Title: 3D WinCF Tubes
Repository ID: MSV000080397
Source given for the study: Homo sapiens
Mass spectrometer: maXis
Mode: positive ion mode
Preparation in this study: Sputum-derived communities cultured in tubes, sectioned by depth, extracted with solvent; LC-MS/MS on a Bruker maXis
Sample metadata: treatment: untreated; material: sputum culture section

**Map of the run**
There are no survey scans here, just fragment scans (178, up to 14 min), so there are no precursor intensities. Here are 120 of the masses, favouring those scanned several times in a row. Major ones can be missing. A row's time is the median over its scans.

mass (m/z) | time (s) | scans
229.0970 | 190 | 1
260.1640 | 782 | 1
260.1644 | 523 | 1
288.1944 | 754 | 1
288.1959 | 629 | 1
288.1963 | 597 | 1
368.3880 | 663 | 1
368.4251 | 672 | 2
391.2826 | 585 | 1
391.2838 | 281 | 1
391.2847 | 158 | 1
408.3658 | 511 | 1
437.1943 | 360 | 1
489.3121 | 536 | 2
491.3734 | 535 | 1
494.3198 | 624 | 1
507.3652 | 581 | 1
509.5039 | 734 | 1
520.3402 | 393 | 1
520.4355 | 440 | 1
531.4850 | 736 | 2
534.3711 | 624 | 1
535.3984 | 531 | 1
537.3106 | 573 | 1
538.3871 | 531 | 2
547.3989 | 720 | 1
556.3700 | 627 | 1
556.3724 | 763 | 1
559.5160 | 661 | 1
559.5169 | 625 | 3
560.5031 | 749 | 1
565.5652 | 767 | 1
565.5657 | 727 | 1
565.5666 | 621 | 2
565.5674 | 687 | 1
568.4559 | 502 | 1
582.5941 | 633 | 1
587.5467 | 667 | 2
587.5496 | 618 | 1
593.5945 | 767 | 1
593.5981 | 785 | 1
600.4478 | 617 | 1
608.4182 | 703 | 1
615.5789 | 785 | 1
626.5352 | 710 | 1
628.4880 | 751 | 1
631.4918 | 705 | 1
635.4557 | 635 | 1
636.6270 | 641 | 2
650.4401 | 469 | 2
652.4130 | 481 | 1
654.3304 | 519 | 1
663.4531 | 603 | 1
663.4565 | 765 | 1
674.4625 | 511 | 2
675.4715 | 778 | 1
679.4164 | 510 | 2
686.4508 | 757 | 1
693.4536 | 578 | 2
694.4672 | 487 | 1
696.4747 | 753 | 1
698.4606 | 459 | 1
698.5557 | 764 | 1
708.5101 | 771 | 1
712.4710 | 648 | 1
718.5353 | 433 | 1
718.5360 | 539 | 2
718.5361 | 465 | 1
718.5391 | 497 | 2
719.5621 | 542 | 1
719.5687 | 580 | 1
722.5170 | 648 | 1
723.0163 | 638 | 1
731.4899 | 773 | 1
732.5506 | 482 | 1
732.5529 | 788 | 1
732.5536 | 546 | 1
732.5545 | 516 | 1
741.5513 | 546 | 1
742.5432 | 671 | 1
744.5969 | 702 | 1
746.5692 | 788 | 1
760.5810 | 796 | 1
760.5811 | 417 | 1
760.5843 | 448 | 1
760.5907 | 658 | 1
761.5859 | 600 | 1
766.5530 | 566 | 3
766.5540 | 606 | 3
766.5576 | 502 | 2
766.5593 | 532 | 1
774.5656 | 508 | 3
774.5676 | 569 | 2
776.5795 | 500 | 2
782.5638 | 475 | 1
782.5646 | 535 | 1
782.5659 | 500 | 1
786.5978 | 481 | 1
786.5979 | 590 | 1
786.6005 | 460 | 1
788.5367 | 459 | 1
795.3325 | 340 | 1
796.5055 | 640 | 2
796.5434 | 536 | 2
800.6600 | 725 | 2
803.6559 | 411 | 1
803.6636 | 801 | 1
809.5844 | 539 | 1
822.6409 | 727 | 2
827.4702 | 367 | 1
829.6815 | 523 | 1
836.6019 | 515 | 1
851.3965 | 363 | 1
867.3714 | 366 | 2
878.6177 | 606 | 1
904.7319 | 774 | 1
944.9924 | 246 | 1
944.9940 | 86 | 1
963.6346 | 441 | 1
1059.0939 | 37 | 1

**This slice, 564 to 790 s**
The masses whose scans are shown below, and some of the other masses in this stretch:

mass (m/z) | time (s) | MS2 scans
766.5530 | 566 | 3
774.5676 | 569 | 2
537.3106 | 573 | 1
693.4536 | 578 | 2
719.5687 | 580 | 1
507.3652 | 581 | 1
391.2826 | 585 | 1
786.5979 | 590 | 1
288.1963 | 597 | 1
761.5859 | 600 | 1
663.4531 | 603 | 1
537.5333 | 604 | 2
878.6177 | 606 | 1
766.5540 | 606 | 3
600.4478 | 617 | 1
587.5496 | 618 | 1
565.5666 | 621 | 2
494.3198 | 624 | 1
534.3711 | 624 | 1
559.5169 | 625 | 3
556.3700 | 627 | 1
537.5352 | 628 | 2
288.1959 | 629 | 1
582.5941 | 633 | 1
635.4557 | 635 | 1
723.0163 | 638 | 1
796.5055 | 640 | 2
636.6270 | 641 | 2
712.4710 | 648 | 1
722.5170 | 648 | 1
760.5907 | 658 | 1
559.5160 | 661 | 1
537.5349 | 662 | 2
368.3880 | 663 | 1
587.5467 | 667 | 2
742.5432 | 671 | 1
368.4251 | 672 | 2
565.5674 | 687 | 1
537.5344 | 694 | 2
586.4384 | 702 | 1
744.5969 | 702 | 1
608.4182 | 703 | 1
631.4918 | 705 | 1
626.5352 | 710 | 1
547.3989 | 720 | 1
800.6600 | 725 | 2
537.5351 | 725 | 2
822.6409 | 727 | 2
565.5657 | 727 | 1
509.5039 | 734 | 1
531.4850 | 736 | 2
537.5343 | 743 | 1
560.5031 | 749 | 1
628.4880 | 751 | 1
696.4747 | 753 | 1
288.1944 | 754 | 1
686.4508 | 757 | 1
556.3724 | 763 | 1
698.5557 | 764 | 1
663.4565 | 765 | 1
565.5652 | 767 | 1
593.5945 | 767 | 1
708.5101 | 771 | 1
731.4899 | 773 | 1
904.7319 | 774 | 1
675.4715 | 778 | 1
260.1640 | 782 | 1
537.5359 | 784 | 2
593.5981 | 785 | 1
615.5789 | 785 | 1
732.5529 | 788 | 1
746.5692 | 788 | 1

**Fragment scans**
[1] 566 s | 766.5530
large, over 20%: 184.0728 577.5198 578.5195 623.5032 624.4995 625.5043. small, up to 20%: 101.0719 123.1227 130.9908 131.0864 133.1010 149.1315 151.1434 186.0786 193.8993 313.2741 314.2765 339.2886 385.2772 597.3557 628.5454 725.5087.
Tentative composition C40H81NO10P+. This scan alone may not settle the call. Confidence 0.72.
Peaks: 131.0864 = C10H11+; 133.1010 = C10H13+; 149.1315 = C11H17+; 313.2741 = C19H37O3+; 339.2886 = C21H39O3+; 577.5198 = C37H69O4+; 625.5043 = C37H69O7+

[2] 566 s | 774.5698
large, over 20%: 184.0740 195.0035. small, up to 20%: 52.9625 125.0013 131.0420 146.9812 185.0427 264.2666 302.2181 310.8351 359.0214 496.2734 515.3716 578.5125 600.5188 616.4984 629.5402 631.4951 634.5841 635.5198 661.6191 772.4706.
Tentatively the lipid PC 34:2;O (C42H80NO9P, [M+H]+). This scan alone may not settle the call. Confidence 0.63.
Peaks: 185.0427 = C8H9O5+; 195.0035 = C5H8O6P+; 264.2666 = C18H34N+; 578.5125 = C36H68NO4+ loss of C6H13O5P; 600.5188 = C35H70NO6+ loss of C7H11O3P; 631.4951 = C39H67O6+; 635.5198 = C39H71O6+ loss of C3H10NO3P

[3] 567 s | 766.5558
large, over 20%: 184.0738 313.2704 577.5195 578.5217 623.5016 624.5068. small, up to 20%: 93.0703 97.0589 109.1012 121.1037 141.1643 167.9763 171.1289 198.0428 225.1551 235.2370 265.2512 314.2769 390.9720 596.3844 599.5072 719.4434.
Tentative composition C40H81NO10P+. Confidence 0.74.
Peaks: 93.0703 = C7H9+; 109.1012 = C8H13+; 141.1643 = C10H21+; 265.2512 = C18H33O+; 313.2704 = C19H37O3+; 577.5195 = C37H69O4+

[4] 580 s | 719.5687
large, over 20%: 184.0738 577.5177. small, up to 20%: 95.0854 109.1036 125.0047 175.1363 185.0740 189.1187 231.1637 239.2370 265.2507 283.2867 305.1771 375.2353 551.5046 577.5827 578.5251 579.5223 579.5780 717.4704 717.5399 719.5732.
Tentatively the lipid SM 34:1;O3 (C39H79N2O7P, [M+H]+). Confidence 0.60.
Peaks: 95.0854 = C7H11+; 239.2370 = C16H31O+; 265.2507 = C18H33O+; 578.5251 = C33H73NO4P+ loss of C6H7NO3; 579.5780 = C37H75N2O2+ loss of C2H5O5P; 719.5732 = precursor

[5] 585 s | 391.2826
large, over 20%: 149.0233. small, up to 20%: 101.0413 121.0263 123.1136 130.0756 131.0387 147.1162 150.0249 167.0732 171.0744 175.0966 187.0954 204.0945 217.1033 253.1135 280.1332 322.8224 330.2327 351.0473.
[M+H]+ of C24H38O4; a weak lead is Diisooctyl phthalate, CC(C)CCCCCOC(=O)c1ccccc1C(=O)OCCCCCC(C)C or something close to it.

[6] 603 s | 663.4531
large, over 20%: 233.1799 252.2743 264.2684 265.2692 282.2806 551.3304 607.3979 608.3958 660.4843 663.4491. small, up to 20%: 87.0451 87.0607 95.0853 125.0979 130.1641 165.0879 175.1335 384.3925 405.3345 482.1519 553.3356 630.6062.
By mass alone: 95.0853 C7H11+, 87.0451 C4H7O2+.

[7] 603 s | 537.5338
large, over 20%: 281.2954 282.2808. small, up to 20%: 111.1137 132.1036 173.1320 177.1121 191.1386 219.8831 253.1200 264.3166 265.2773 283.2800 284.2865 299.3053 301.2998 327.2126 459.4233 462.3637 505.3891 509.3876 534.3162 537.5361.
Tentative composition C34H69N2O2+.

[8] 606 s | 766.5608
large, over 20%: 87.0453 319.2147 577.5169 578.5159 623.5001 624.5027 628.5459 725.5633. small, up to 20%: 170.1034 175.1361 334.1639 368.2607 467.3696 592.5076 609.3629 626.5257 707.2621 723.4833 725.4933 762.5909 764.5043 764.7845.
Tentative composition C40H81NO10P+.

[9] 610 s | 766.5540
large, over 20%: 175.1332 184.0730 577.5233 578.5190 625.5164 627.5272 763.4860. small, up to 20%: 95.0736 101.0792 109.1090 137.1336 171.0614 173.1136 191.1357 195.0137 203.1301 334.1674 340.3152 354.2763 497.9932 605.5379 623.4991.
Tentative composition C40H81NO10P+.

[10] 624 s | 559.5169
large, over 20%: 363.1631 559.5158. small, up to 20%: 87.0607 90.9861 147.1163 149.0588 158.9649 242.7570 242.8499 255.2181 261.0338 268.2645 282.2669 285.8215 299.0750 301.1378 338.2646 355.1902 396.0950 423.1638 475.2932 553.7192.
Tentative composition C34H68N2NaO2+. This ion alone may not settle the call. Much of the strong signal is not assigned to this ion.

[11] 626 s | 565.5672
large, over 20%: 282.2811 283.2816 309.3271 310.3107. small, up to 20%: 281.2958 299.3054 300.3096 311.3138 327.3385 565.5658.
Composition C36H73N2O2+; not identified further. Confidence 1.00.
Peaks: 281.2958 = C18H37N2+; 299.3054 = C18H39N2O+; 309.3271 = C20H41N2+; 310.3107 = C20H40NO+; 327.3385 = C20H43N2O+; 565.5658 = precursor

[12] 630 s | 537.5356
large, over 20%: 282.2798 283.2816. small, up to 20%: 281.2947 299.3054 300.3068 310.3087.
[M+H]+ of C34H68N2O2; a weak lead is N-[2-(hexadecanoylamino)ethyl]hexadecanamide, CCCCCCCCCCCCCCCC(=O)NCCNC(=O)CCCCCCCCCCCCCCC or something close to it. Confidence 0.68. Likely class: Fatty Acyls.
Peaks: 281.2947 = C18H37N2+; 282.2798 = C18H36NO+; 299.3054 = C18H39N2O+; 310.3087 = C20H40NO+

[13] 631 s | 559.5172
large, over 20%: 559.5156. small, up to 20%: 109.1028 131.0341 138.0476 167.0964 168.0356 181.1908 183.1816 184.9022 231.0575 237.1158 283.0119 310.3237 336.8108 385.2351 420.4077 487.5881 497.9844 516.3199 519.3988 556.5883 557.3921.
Composition C34H68N2NaO2+; not identified further. This ion alone may not settle the call.

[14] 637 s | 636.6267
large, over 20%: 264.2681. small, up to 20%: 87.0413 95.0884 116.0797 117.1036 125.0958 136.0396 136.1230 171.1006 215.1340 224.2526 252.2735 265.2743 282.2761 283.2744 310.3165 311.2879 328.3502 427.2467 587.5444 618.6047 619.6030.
[M+H]+ of Cer 18:1;O2/23:0, C41H81NO3 (rule-based lipid annotation). Double-bond positions are not determined.
Peaks: 125.0958 = C8H13O+; 171.1006 = C9H15O3+; 264.2681 = C18H34N+; 282.2761 = C18H36NO+; 619.6030 = C41H79O3+ loss of NH3

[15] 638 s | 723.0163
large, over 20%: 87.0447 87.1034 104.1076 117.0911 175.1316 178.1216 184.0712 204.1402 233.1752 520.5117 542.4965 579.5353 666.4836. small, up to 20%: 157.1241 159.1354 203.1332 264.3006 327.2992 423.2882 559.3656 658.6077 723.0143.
By mass alone: 104.1076 C5H14NO+, 87.0447 C4H7O2+. Often a marker: 104.1076 (choline); isomers are possible.

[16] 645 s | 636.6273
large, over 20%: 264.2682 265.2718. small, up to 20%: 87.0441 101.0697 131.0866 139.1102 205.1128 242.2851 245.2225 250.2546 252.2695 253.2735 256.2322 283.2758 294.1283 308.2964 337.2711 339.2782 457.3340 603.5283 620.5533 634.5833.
Probably Cer 41:1;O2, C41H81NO3, as [M+H]+.

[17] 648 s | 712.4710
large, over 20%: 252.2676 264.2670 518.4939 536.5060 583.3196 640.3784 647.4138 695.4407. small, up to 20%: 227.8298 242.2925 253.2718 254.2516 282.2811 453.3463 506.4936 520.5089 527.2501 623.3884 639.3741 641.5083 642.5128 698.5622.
Precursor loses NH3 to 695.4407. Tentative formulas, best first: C37H66N3O10+, score 0.20.

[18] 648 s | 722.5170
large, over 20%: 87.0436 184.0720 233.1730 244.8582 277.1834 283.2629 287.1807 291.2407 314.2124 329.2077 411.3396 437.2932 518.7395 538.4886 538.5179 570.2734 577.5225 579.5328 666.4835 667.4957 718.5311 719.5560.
By mass alone: 87.0436 C4H7O2+.

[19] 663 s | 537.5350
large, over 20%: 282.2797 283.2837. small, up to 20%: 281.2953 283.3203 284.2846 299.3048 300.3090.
[M+H]+ of C34H68N2O2; a weak lead is N-[2-(hexadecanoylamino)ethyl]hexadecanamide, CCCCCCCCCCCCCCCC(=O)NCCNC(=O)CCCCCCCCCCCCCCC or something close to it. Confidence 0.65.
Peaks: 281.2953 = C18H37N2+; 282.2797 = C18H36NO+; 299.3048 = C18H39N2O+

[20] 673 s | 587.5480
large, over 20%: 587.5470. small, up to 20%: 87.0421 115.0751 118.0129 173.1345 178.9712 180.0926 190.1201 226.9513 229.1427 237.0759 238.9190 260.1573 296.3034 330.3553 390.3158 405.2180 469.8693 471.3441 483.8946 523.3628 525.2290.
Composition C36H72N2NaO2+; not identified further. This ion alone may not settle the call.

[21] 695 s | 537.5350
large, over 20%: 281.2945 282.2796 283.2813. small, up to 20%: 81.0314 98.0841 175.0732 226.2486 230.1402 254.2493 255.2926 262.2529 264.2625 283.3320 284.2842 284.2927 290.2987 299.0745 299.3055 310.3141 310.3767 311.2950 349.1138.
Tentative composition C34H69N2O2+. This scan alone may not settle the call. Confidence 0.79.
Possible structures for C34H68N2O2 [M+H]+ (probability): N-[2-(hexadecanoylamino)ethyl]hexadecanamide, CCCCCCCCCCCCCCCC(=O)NCCNC(=O)CCCCCCCCCCCCCCC 0.28; 2-hexyl-N-[2-(2-hexyldecanoylamino)ethyl]decanamide, CCCCCCCCC(CCCCCC)C(=O)NCCNC(=O)C(CCCCCC)CCCCCCCC 0.04; none of these 0.68
Peaks: 262.2529 = C18H32N+; 281.2945 = C18H37N2+; 282.2796 = C18H36NO+; 284.2927 = C18H38NO+; 299.3055 = C18H39N2O+; 311.2950 = C20H39O2+

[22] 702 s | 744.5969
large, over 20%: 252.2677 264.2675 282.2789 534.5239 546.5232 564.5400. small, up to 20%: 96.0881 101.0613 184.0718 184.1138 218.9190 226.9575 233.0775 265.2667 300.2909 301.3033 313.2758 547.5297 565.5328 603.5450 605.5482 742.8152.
Ion C42H82NO9+, likely [M+H]+ of C42H81NO9; structure open. Confidence 0.95.
Peaks: 252.2677 = C17H34N+; 264.2675 = C18H34N+; 282.2789 = C18H36NO+; 300.2909 = C18H38NO2+; 534.5239 = C35H68NO2+; 546.5232 = C36H68NO2+ loss of C6H14O7; 565.5328 = C40H69O+; 605.5482 = C39H73O4+ loss of C3H9NO5

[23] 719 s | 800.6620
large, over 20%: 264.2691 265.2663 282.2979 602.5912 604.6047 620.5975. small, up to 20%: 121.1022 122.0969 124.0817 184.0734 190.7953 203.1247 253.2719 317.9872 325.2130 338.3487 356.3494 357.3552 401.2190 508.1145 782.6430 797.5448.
Probably HexCer 40:1;O3, C46H89NO9, as [M+H]+.

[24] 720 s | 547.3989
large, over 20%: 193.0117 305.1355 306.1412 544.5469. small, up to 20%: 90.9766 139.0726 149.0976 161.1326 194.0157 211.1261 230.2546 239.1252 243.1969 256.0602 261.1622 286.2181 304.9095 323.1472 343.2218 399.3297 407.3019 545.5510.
Ion C33H55O6+, likely [M+H]+ of C33H54O6; structure open. Confidence 0.79.
Possible structures for C33H54O6 [M+H]+ (probability): Tris(2-ethylhexyl)trimellitate, CCCCC(CC)COC(=O)c1ccc(C(=O)OCC(CC)CCCC)c(C(=O)OCC(CC)CCCC)c1 0.21; trioctyl benzene-1,2,4-tricarboxylate, CCCCCCCCOC(=O)c1ccc(C(=O)OCCCCCCCC)c(C(=O)OCCCCCCCC)c1 0.17; tris(6-methylheptyl) benzene-1,2,4-tricarboxylate, CC(C)CCCCCOC(=O)c1ccc(C(=O)OCCCCCC(C)C)c(C(=O)OCCCCCC(C)C)c1 0.06; CCCCCC(C)COC(=O)c1ccc(C(=O)OCCC(C)CCCC)c(C(=O)OCCCCC(C)CC)c1 0.03; none of these 0.53
Peaks: 161.1326 = C12H17+; 193.0117 = C9H5O5+; 239.1252 = C13H19O4+; 261.1622 = C20H21+; 305.1355 = C17H21O5+; 323.1472 = C17H23O6+

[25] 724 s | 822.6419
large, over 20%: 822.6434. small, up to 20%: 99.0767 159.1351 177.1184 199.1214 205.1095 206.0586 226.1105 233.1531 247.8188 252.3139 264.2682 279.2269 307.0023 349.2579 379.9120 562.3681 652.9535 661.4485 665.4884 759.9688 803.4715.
Elutes with scan 23, and together they fit one molecule, C46H89NO9, as [M+H]+ there and [M+Na]+ here. The ion is then C46H89NNaO9+.

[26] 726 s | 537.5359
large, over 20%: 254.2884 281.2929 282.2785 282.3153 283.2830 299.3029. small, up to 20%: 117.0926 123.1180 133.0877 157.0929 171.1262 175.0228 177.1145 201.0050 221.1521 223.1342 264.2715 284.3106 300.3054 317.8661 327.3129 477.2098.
Tentative composition C34H69N2O2+. This scan alone may not settle the call. Confidence 0.70.
Possible structures for C34H68N2O2 [M+H]+ (probability): N-[2-(hexadecanoylamino)ethyl]hexadecanamide, CCCCCCCCCCCCCCCC(=O)NCCNC(=O)CCCCCCCCCCCCCCC 0.24; none of these 0.76
Peaks: 221.1521 = C14H21O2+; 281.2929 = C18H37N2+; 282.2785 = C18H36NO+; 282.3153 = C19H40N+; 299.3029 = C18H39N2O+

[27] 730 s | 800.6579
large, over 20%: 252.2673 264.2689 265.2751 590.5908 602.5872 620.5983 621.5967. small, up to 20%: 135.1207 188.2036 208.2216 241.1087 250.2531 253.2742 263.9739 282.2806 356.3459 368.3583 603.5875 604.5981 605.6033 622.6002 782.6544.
Ion C46H90NO9+, likely [M+H]+ of C46H89NO9; structure open. Confidence 0.93.
Peaks: 250.2531 = C17H32N+; 252.2673 = C17H34N+; 264.2689 = C18H34N+; 282.2806 = C18H36NO+; 602.5872 = C40H76NO2+ loss of C6H14O7; 603.5875 = C44H75+; 604.5981 = C40H78NO2+ loss of C6H12O7; 605.6033 = C44H77+; 620.5983 = C40H78NO3+ loss of C6H12O6; 621.5967 = C44H77O+; 782.6544 = C46H88NO8+ loss of H2O

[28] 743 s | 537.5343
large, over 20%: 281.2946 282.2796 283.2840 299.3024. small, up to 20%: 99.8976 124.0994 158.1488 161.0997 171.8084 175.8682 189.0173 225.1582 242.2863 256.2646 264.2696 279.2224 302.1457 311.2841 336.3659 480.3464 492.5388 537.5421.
Tentative composition C34H69N2O2+. This scan alone may not settle the call. Confidence 0.73.
Possible structures for C34H68N2O2 [M+H]+ (probability): N-[2-(hexadecanoylamino)ethyl]hexadecanamide, CCCCCCCCCCCCCCCC(=O)NCCNC(=O)CCCCCCCCCCCCCCC 0.24; none of these 0.76
Peaks: 256.2646 = C16H34NO+; 264.2696 = C18H34N+; 281.2946 = C18H37N2+; 282.2796 = C18H36NO+; 299.3024 = C18H39N2O+

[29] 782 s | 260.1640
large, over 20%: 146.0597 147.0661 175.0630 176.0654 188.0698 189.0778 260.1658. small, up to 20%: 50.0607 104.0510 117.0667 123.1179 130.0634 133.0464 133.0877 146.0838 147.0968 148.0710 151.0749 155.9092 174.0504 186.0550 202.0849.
Ion C16H22NO2+, likely [M+H]+ of C16H21NO2; structure open. Confidence 0.98.
Possible structures for C16H21NO2 [M+H]+ (probability): 2-heptyl-3-hydroxy-4(1H)-Quinolone, CCCCCCCc1nc2ccccc2c(O)c1O 0.21; none of these 0.79
Peaks: 130.0634 = C9H8N+ loss of C7H14O2; 146.0597 = C9H8NO+ loss of C7H14O; 151.0749 = C9H11O2+ loss of C7H11N; 188.0698 = C11H10NO2+ loss of C5H12; 202.0849 = C12H12NO2+ loss of C4H10; 260.1658 = precursor

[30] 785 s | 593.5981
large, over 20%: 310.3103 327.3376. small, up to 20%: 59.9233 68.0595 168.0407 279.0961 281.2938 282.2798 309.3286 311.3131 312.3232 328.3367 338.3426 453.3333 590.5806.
Tentative composition C38H77N2O2+. Confidence 0.61. Likely class: Fatty Acyls.
Possible structures for C38H76N2O2 [M+H]+ (probability): CCCCCCCCCCCCCCCCCC(=O)NCCNC(=O)CCCCCCCCCCCCCCCCC 0.45; none of these 0.55
Peaks: 281.2938 = C18H37N2+; 282.2798 = C18H36NO+; 310.3103 = C20H40NO+; 312.3232 = C20H42NO+; 327.3376 = C20H43N2O+; 338.3426 = C22H44NO+

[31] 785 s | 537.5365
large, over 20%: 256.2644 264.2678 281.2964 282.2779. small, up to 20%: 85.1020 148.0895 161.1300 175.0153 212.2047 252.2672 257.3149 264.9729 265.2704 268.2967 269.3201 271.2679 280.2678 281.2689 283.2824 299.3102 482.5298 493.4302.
Tentative composition C34H69N2O2+. This scan alone may not settle the call. Confidence 0.71.
Possible structures for C34H68N2O2 [M+H]+ (probability): N-[2-(hexadecanoylamino)ethyl]hexadecanamide, CCCCCCCCCCCCCCCC(=O)NCCNC(=O)CCCCCCCCCCCCCCC 0.24; 2-hexyl-N-[2-(2-hexyldecanoylamino)ethyl]decanamide, CCCCCCCCC(CCCCCC)C(=O)NCCNC(=O)C(CCCCCC)CCCCCCCC 0.03; none of these 0.73
Peaks: 85.1020 = C6H13+; 252.2672 = C17H34N+; 256.2644 = C16H34NO+; 264.2678 = C18H34N+; 268.2967 = C18H38N+; 269.3201 = C19H41+; 281.2964 = C18H37N2+; 282.2779 = C18H36NO+; 482.5298 = C32H68NO+ loss of C2HNO

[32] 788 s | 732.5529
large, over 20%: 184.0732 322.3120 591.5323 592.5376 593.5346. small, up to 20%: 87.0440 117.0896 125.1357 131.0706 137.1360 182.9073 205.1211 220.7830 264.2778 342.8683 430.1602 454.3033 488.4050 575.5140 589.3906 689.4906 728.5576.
Tentative composition C40H79NO8P+.

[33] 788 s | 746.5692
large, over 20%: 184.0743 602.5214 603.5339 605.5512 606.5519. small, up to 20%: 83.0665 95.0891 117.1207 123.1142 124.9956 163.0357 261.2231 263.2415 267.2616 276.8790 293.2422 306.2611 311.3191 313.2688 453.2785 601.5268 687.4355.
Composition C41H81NO8P+; not identified further. Confidence 0.97.
Peaks: 306.2611 = C16H36NO4+; 601.5268 = C36H74O4P+ loss of C5H7NO4; 602.5214 = C35H73NO4P+ loss of C6H8O4; 603.5339 = C39H71O4+; 605.5512 = C39H73O4+ loss of C2H8NO4P; 606.5519 = C35H77NO4P+ loss of C6H4O4

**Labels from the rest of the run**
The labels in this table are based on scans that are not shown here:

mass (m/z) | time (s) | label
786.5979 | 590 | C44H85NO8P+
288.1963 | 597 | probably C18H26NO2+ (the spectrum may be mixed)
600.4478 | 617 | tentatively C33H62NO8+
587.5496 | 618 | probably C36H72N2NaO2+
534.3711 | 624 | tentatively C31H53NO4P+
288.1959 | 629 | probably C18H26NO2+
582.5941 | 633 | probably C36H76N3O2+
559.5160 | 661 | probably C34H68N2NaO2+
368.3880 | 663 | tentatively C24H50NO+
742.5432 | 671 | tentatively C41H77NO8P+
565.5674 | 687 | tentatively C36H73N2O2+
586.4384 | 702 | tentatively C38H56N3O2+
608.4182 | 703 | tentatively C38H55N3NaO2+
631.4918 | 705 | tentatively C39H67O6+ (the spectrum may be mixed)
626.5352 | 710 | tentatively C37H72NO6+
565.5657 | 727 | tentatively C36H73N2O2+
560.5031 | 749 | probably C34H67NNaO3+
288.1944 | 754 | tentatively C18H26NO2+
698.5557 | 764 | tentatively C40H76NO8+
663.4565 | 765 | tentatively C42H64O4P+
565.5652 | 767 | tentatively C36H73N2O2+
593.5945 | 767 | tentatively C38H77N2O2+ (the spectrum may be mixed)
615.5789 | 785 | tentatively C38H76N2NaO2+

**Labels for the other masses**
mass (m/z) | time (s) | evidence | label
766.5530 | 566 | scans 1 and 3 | tentatively C40H81NO10P+
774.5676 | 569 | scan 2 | tentatively PC 34:2;O, C42H80NO9P [M+H]+
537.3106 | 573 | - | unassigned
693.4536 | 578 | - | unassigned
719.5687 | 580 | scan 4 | tentatively SM 34:1;O3, C39H79N2O7P [M+H]+
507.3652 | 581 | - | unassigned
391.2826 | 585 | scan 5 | tentatively Diisooctyl phthalate or an isomer, C24H38O4 [M+H]+, usually a lab contaminant
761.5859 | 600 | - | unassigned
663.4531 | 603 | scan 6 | unassigned
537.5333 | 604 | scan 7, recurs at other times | tentatively C34H69N2O2+ (perhaps background, or a peak's tail)
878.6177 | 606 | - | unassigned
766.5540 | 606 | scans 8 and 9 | tentatively C40H81NO10P+
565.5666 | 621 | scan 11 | C36H73N2O2+
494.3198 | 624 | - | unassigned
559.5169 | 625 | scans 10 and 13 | tentatively C34H68N2NaO2+ (the spectrum may be mixed)
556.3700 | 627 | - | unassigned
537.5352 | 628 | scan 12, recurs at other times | tentatively N-[2-(hexadecanoylamino)ethyl]hexadecanamide or an isomer, C34H68N2O2 [M+H]+, usually a lab contaminant (perhaps background, or a peak's tail)
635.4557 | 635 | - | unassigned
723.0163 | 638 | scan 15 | unassigned
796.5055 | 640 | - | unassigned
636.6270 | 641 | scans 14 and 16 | Cer 18:1;O2/23:0, C41H81NO3 [M+H]+
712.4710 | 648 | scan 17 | unassigned
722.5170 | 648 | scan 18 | unassigned
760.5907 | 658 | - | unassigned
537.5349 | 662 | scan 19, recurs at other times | tentatively N-[2-(hexadecanoylamino)ethyl]hexadecanamide or an isomer, C34H68N2O2 [M+H]+, usually a lab contaminant (perhaps background, or a peak's tail)
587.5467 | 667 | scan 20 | probably C36H72N2NaO2+
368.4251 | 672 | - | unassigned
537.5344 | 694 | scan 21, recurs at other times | tentatively C34H69N2O2+ (perhaps background, or a peak's tail)
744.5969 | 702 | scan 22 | probably C42H81NO9 [M+H]+
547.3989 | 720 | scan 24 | probably C33H54O6 [M+H]+
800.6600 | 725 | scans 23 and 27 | likely HexCer 40:1;O3, C46H89NO9 [M+H]+
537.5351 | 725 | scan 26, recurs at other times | tentatively C34H69N2O2+ (perhaps background, or a peak's tail)
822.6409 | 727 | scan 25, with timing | probably [M+Na]+ of the molecule that gives 800.6600 (likely HexCer 40:1;O3)
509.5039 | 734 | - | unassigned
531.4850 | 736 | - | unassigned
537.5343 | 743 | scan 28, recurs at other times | tentatively C34H69N2O2+ (perhaps background, or a peak's tail)
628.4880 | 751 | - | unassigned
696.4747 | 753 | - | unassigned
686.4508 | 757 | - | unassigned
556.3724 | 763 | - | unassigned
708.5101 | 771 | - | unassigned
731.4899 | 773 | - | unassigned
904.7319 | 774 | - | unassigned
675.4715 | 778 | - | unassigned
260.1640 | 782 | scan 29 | probably C16H21NO2 [M+H]+
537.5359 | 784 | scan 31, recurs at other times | tentatively C34H69N2O2+ (perhaps background, or a peak's tail)
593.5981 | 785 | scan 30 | tentatively C38H77N2O2+
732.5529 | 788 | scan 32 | tentatively C40H79NO8P+
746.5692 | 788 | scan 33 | C41H81NO8P+

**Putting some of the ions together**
- At 725 s, 2 masses probably come from one molecule, likely HexCer 40:1;O3 (C46H89NO9): 800.6600 [M+H]+ and 822.6409 [M+Na]+.